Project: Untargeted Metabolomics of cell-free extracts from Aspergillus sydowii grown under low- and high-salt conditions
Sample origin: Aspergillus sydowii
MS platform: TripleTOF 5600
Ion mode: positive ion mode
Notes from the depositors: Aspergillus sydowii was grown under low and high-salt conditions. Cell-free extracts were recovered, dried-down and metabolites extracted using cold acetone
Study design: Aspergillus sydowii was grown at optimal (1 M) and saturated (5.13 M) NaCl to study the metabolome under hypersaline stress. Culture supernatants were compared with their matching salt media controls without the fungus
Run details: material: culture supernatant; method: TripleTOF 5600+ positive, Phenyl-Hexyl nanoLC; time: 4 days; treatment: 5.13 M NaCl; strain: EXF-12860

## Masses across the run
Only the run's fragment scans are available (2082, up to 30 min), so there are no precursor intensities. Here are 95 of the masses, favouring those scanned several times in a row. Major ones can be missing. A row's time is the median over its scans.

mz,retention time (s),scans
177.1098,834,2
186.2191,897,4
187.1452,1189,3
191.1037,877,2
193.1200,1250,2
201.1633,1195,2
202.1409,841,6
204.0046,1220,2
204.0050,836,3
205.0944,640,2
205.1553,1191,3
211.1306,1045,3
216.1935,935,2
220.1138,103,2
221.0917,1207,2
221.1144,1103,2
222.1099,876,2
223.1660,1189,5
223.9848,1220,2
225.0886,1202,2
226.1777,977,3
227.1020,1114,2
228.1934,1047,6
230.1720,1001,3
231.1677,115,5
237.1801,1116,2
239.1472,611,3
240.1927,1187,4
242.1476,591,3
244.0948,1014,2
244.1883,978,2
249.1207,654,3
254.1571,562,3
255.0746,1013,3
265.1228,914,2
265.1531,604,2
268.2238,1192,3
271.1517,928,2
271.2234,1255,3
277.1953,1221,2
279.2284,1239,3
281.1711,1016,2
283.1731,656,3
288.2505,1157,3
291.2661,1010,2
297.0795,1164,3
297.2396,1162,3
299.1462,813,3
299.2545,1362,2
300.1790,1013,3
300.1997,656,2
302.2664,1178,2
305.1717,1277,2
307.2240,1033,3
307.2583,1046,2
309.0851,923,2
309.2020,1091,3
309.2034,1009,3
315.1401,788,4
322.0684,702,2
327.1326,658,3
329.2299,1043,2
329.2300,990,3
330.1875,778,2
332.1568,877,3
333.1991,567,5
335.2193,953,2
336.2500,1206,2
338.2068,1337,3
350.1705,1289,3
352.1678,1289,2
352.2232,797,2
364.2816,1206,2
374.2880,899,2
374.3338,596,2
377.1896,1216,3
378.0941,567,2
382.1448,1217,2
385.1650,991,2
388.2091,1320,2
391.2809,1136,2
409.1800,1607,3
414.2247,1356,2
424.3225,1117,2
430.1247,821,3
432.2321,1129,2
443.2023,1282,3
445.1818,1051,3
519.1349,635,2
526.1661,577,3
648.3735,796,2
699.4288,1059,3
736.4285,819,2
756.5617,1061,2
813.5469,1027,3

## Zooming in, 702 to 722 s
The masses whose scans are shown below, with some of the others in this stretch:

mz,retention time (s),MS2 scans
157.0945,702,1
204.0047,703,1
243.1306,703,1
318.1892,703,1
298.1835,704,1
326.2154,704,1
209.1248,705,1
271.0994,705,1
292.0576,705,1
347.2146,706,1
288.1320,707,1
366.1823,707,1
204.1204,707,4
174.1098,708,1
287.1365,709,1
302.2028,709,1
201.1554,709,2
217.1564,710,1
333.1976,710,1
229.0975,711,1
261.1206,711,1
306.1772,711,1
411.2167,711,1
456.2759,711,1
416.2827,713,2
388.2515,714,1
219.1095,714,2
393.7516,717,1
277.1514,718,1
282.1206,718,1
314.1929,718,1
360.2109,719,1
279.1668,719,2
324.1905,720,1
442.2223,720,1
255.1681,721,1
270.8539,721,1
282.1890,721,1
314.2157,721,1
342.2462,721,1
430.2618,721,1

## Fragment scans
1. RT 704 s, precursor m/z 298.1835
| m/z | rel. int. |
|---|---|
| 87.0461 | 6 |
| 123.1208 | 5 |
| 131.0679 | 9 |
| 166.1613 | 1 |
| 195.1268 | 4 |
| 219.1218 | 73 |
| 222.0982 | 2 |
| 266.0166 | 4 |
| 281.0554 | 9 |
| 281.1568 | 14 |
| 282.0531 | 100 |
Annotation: Ion formula C12H28NO7+; adduct and structure open. This scan alone may not settle the call.

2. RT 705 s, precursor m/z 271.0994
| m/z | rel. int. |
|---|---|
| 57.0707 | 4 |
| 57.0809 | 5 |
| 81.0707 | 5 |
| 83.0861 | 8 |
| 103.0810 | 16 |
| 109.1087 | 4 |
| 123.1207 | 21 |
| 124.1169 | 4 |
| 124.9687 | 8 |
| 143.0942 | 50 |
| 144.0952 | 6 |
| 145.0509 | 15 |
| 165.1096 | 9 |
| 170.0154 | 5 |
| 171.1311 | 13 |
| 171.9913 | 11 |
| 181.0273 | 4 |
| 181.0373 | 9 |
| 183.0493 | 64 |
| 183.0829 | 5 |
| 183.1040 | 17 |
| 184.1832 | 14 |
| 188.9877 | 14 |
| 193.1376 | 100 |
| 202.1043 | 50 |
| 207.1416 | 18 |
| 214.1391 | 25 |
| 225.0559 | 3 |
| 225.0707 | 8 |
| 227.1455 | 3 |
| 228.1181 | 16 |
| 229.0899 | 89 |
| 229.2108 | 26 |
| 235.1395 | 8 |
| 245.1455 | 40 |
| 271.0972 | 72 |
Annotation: Losses from the precursor: C2H2O to 229.0899. Fragments with one fitting formula: 83.0861 C6H11+.

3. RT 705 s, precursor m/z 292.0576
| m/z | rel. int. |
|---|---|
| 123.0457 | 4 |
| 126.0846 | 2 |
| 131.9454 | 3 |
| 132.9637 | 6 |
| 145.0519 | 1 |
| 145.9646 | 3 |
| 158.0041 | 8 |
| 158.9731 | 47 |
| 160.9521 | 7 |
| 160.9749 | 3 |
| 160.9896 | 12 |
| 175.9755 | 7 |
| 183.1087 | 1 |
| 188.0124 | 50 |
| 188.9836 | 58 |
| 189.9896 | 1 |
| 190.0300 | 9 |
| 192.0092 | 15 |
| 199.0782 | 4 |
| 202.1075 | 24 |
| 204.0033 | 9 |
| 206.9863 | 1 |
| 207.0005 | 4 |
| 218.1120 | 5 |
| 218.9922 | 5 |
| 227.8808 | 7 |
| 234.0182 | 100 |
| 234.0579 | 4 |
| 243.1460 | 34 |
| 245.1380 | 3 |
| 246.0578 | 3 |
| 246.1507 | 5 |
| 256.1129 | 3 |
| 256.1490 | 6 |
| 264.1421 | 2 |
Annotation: Candidate ion formulas, none certain: C9H14N3O6S+ 0.14.

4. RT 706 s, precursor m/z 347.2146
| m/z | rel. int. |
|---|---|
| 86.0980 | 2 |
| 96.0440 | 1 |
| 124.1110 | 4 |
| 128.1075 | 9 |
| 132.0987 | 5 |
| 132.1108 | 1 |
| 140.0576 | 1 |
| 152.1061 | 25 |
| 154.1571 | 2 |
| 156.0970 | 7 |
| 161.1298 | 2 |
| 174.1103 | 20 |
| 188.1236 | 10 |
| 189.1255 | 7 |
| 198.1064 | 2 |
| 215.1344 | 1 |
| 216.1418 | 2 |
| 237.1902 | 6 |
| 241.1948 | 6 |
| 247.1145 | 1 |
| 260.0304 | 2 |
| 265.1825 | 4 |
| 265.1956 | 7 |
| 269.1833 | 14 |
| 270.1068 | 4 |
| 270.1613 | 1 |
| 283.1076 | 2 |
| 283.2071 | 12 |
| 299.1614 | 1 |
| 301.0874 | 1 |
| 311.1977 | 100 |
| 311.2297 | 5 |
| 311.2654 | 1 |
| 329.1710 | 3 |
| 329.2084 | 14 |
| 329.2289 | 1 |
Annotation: Ion formula C16H31N2O6+; adduct and structure open. This scan alone may not settle the call. (p = 0.96).
Peak assignments: m/z 124.1110 C8H14N+ | m/z 128.1075 C7H14NO+ | m/z 152.1061 C9H14NO+ | m/z 311.1977 C16H27N2O4+ (2 H2O lost) | m/z 329.2084 C16H29N2O5+ (H2O lost)

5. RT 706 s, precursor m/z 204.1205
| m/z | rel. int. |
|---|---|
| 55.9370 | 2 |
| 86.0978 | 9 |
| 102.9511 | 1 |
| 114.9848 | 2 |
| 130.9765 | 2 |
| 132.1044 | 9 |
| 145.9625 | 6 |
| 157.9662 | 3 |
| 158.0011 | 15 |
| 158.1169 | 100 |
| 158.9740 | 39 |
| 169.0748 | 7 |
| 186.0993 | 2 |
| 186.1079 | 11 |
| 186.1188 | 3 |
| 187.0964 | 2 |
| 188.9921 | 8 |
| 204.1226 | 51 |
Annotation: Ion formula probably C9H18NO4+. The call may need more than this one scan. (p = 0.63).
Peak assignments: m/z 158.1169 C8H16NO2+ (CH2O2 lost) | m/z 204.1226 precursor

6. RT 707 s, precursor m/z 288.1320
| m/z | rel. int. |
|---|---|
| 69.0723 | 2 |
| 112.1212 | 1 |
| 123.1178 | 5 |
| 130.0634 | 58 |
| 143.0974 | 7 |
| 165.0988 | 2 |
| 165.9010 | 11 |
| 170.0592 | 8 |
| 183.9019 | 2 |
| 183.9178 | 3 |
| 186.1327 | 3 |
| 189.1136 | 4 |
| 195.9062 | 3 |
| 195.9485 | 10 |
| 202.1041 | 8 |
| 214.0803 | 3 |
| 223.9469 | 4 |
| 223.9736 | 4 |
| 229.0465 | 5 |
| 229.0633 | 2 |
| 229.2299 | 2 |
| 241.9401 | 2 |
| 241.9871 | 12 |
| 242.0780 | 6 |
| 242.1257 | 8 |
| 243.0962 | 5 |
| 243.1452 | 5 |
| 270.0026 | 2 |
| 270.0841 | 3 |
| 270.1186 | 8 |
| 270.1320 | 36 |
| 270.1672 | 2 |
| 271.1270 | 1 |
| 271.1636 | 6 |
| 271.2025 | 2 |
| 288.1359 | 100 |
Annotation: Ion formula probably C15H18N3O3+.

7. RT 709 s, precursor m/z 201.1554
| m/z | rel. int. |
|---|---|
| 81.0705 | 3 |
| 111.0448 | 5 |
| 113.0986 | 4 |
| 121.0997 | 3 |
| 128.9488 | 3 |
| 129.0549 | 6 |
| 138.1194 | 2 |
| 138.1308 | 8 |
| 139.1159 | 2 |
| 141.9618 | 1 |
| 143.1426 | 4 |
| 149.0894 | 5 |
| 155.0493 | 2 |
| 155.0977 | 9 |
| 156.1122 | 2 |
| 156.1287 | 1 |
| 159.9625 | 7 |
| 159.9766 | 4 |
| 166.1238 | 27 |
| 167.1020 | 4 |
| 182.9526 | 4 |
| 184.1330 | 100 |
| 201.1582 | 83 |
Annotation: Unknown.

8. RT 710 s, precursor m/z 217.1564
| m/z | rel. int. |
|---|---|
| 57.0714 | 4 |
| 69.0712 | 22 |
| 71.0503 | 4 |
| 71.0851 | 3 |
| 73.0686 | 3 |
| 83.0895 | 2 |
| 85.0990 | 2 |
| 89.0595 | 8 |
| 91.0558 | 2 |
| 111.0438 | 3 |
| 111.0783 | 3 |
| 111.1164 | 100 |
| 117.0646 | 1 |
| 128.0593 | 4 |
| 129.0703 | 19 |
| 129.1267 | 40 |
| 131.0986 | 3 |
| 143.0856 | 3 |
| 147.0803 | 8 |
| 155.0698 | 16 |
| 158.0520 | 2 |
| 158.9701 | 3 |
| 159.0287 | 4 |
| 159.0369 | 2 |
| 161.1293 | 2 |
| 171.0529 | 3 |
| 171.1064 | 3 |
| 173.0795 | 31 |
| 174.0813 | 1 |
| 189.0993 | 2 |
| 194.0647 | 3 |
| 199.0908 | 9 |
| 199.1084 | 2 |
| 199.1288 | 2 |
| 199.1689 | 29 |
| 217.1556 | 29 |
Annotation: Fragments with one fitting formula: 111.1164 C8H15+, 89.0595 C4H9O2+.

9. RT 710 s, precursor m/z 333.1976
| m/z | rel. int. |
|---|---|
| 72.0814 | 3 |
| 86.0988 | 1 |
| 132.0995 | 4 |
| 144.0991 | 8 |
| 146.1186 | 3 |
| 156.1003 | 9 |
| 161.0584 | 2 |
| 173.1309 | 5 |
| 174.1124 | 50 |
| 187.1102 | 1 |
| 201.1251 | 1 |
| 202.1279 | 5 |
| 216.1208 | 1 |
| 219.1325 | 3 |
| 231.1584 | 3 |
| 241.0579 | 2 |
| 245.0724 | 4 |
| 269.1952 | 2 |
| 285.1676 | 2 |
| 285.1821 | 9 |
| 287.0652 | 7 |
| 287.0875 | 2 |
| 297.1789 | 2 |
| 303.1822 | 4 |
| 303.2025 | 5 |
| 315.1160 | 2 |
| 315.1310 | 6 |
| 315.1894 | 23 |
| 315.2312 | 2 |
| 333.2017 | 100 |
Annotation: Losses from the precursor: H2O to 315.1894. Fragments with one fitting formula: 72.0814 C4H10N+. Candidate ion formulas, none certain: C15H29N2O6+ 0.36.

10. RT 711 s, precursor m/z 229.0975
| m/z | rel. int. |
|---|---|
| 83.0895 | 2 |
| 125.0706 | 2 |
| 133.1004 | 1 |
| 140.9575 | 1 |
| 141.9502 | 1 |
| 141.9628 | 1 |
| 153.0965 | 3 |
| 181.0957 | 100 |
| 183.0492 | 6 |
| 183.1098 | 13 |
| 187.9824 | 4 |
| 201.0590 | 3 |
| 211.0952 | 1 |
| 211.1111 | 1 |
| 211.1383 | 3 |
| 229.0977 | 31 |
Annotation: Ion formula probably C10H17N2O2S+. The call may need more than this one scan. (p = 0.62).
Peak assignments: m/z 181.0957 C9H13N2O2+ (CH4S lost) | m/z 229.0977 precursor
Ranked candidates for C10H16N2O2S [M+H]+: cyclo(methionylpropyl), CSCCC1NC(=O)C2CCCN2C1=O, p=19% | other, p=81%

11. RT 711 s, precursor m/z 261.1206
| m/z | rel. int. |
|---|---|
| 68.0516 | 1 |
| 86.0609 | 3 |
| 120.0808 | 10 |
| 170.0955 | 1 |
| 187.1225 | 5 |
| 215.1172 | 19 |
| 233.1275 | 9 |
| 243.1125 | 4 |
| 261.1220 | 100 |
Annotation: Ion formula C14H17N2O3+; adduct and structure open. (p = 1.00). Likely class: Carboxylic acids and derivatives.
Peak assignments: m/z 86.0609 C4H8NO+ | m/z 120.0808 C8H10N+ | m/z 170.0955 C12H12N+ (C2H5NO3 lost) | m/z 187.1225 C12H15N2+ (C2H2O3 lost) | m/z 215.1172 C13H15N2O+ (CH2O2 lost) | m/z 233.1275 C13H17N2O2+ (CO lost) | m/z 243.1125 C14H15N2O2+ (H2O lost) | m/z 261.1220 precursor

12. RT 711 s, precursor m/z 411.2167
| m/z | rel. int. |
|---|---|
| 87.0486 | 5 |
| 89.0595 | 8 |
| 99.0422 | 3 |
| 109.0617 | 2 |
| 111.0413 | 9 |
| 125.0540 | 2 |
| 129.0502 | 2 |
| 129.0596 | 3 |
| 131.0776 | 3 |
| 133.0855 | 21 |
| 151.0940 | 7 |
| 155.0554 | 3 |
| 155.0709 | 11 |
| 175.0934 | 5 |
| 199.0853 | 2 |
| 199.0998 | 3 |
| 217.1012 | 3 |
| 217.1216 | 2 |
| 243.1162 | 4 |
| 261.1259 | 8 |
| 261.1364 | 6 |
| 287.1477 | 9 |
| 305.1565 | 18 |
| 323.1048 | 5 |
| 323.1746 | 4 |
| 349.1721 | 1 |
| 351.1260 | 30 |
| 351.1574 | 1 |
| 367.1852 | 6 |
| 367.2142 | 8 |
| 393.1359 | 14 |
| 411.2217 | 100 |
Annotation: Ion formula probably C18H35O10+. This scan alone may not settle the call.

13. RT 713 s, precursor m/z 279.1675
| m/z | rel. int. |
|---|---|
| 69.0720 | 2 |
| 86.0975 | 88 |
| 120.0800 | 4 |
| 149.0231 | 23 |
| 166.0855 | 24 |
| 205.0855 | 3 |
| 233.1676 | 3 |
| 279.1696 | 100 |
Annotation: C15H23N2O3+; most likely C15H22N2O3 as [M+H]+. No structure assigned.

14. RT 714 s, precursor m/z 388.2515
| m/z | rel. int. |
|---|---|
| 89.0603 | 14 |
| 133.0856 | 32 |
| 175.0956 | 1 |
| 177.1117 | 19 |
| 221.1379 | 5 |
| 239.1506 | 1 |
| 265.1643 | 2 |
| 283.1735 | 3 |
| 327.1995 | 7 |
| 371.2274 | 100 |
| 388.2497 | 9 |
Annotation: Best structure, with high confidence: Octaethylene glycol, OCCOCCOCCOCCOCCOCCOCCOCCO (C16H34O9, [M+NH4]+). (p = 0.91). Likely class: Organooxygen compounds.
Peak assignments: m/z 89.0603 C4H9O2+ from *CCOCCO | m/z 133.0856 C6H13O3+ from *CCOCCOCCO | m/z 177.1117 C8H17O4+ from *CCOCCOCCOCCO | m/z 327.1995 C14H31O8+ from *OCCOCCOCCOCCOCCOCCOCCO | m/z 371.2274 C16H35O9+ (NH3 lost) | m/z 388.2497 precursor
Ranked candidates for C16H34O9 [M+NH4]+: Octaethylene glycol, OCCOCCOCCOCCOCCOCCOCCOCCO, p=91% | other, p=9%

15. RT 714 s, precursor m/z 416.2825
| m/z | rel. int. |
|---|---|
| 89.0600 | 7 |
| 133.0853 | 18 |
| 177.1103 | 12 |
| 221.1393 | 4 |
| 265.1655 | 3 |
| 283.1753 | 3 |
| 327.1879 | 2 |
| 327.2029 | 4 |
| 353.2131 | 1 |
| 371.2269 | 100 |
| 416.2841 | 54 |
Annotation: Losses from the precursor: C2H7N to 371.2269. Fragments with one fitting formula: 89.0600 C4H9O2+.

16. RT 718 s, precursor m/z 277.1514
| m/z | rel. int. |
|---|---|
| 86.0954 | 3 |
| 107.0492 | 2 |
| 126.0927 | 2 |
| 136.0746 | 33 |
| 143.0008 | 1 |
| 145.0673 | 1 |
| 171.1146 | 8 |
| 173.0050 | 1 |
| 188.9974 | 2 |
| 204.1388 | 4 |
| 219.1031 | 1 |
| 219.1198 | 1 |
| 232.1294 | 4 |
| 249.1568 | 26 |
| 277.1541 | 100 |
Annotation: Ion formula probably C15H21N2O3+. This scan alone may not settle the call.

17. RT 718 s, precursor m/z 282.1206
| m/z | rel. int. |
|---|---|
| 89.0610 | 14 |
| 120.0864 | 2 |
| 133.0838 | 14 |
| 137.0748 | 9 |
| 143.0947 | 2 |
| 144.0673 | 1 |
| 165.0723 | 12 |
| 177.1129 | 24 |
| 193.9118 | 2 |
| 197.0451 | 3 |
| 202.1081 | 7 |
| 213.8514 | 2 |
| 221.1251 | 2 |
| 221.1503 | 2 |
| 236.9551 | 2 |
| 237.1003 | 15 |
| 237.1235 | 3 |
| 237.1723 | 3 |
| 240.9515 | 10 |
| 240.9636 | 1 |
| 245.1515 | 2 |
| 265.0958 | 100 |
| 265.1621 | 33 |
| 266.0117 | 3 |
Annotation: Losses from the precursor: NH3 to 265.0958, CH3NO to 237.1003.

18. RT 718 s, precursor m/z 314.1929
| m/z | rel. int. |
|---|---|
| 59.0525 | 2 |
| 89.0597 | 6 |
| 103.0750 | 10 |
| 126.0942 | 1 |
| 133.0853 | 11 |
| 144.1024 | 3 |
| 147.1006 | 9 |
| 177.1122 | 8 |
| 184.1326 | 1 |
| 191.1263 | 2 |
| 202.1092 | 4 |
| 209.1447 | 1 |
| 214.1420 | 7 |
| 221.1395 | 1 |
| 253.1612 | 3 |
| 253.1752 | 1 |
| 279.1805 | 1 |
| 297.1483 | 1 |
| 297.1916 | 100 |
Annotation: Candidate ion formulas, none certain: C16H28NO5+ 0.72. Under C16H28NO5+: fragment formulas: 214.1420 C11H20NO3+, 177.1122 C8H17O4+, 147.1006 C7H15O3+, 133.0853 C6H13O3+, 103.0750 C5H11O2+, 89.0597 C4H9O2+.

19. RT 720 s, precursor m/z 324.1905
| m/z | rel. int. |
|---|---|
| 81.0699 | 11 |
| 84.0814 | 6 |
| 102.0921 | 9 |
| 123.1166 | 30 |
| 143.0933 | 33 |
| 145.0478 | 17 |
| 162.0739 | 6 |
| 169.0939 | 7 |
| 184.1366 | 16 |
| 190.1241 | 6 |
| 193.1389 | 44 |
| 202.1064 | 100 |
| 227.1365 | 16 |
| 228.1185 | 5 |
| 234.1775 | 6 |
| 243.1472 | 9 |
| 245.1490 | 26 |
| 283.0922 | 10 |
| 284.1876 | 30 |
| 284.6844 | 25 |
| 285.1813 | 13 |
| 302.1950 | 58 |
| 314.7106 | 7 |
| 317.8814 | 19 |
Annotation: Fragments with one fitting formula: 123.1166 C9H15+, 102.0921 C5H12NO+, 84.0814 C5H10N+, 81.0699 C6H9+.

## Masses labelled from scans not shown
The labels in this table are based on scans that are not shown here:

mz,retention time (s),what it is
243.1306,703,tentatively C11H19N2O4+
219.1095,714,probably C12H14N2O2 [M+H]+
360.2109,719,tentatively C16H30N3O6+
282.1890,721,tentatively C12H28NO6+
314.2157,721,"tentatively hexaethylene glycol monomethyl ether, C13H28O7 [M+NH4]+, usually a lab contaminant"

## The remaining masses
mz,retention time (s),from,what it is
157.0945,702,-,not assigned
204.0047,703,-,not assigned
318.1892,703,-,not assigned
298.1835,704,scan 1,"probably C12H28NO7+, in a PEG-type series, so probably a contaminant"
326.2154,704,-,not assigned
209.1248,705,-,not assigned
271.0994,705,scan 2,not assigned
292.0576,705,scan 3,not assigned
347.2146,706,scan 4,probably C16H31N2O6+
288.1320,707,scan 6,tentatively C15H18N3O3+
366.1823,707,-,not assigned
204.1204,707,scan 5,tentatively C9H18NO4+
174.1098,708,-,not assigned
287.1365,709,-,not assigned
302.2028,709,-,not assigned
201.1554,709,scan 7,not assigned
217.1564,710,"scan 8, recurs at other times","not assigned (perhaps background, or a peak's tail)"
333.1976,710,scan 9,not assigned
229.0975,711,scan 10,tentatively C10H17N2O2S+
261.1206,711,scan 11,C14H17N2O3+
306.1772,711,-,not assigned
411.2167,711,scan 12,tentatively C18H35O10+
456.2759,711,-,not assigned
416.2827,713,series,"likely a PEG-type polymer or detergent, one of a series 44.026 Da apart in neutral mass"
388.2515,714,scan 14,"Octaethylene glycol, C16H34O9 [M+NH4]+, usually a lab contaminant"
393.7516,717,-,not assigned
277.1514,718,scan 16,tentatively C15H21N2O3+
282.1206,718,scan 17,not assigned
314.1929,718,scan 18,not assigned
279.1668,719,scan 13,probably C15H22N2O3 [M+H]+
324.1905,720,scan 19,not assigned
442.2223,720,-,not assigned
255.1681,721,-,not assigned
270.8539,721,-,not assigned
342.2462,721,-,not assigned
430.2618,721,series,"likely a PEG-type polymer or detergent, one of a series 44.026 Da apart in neutral mass"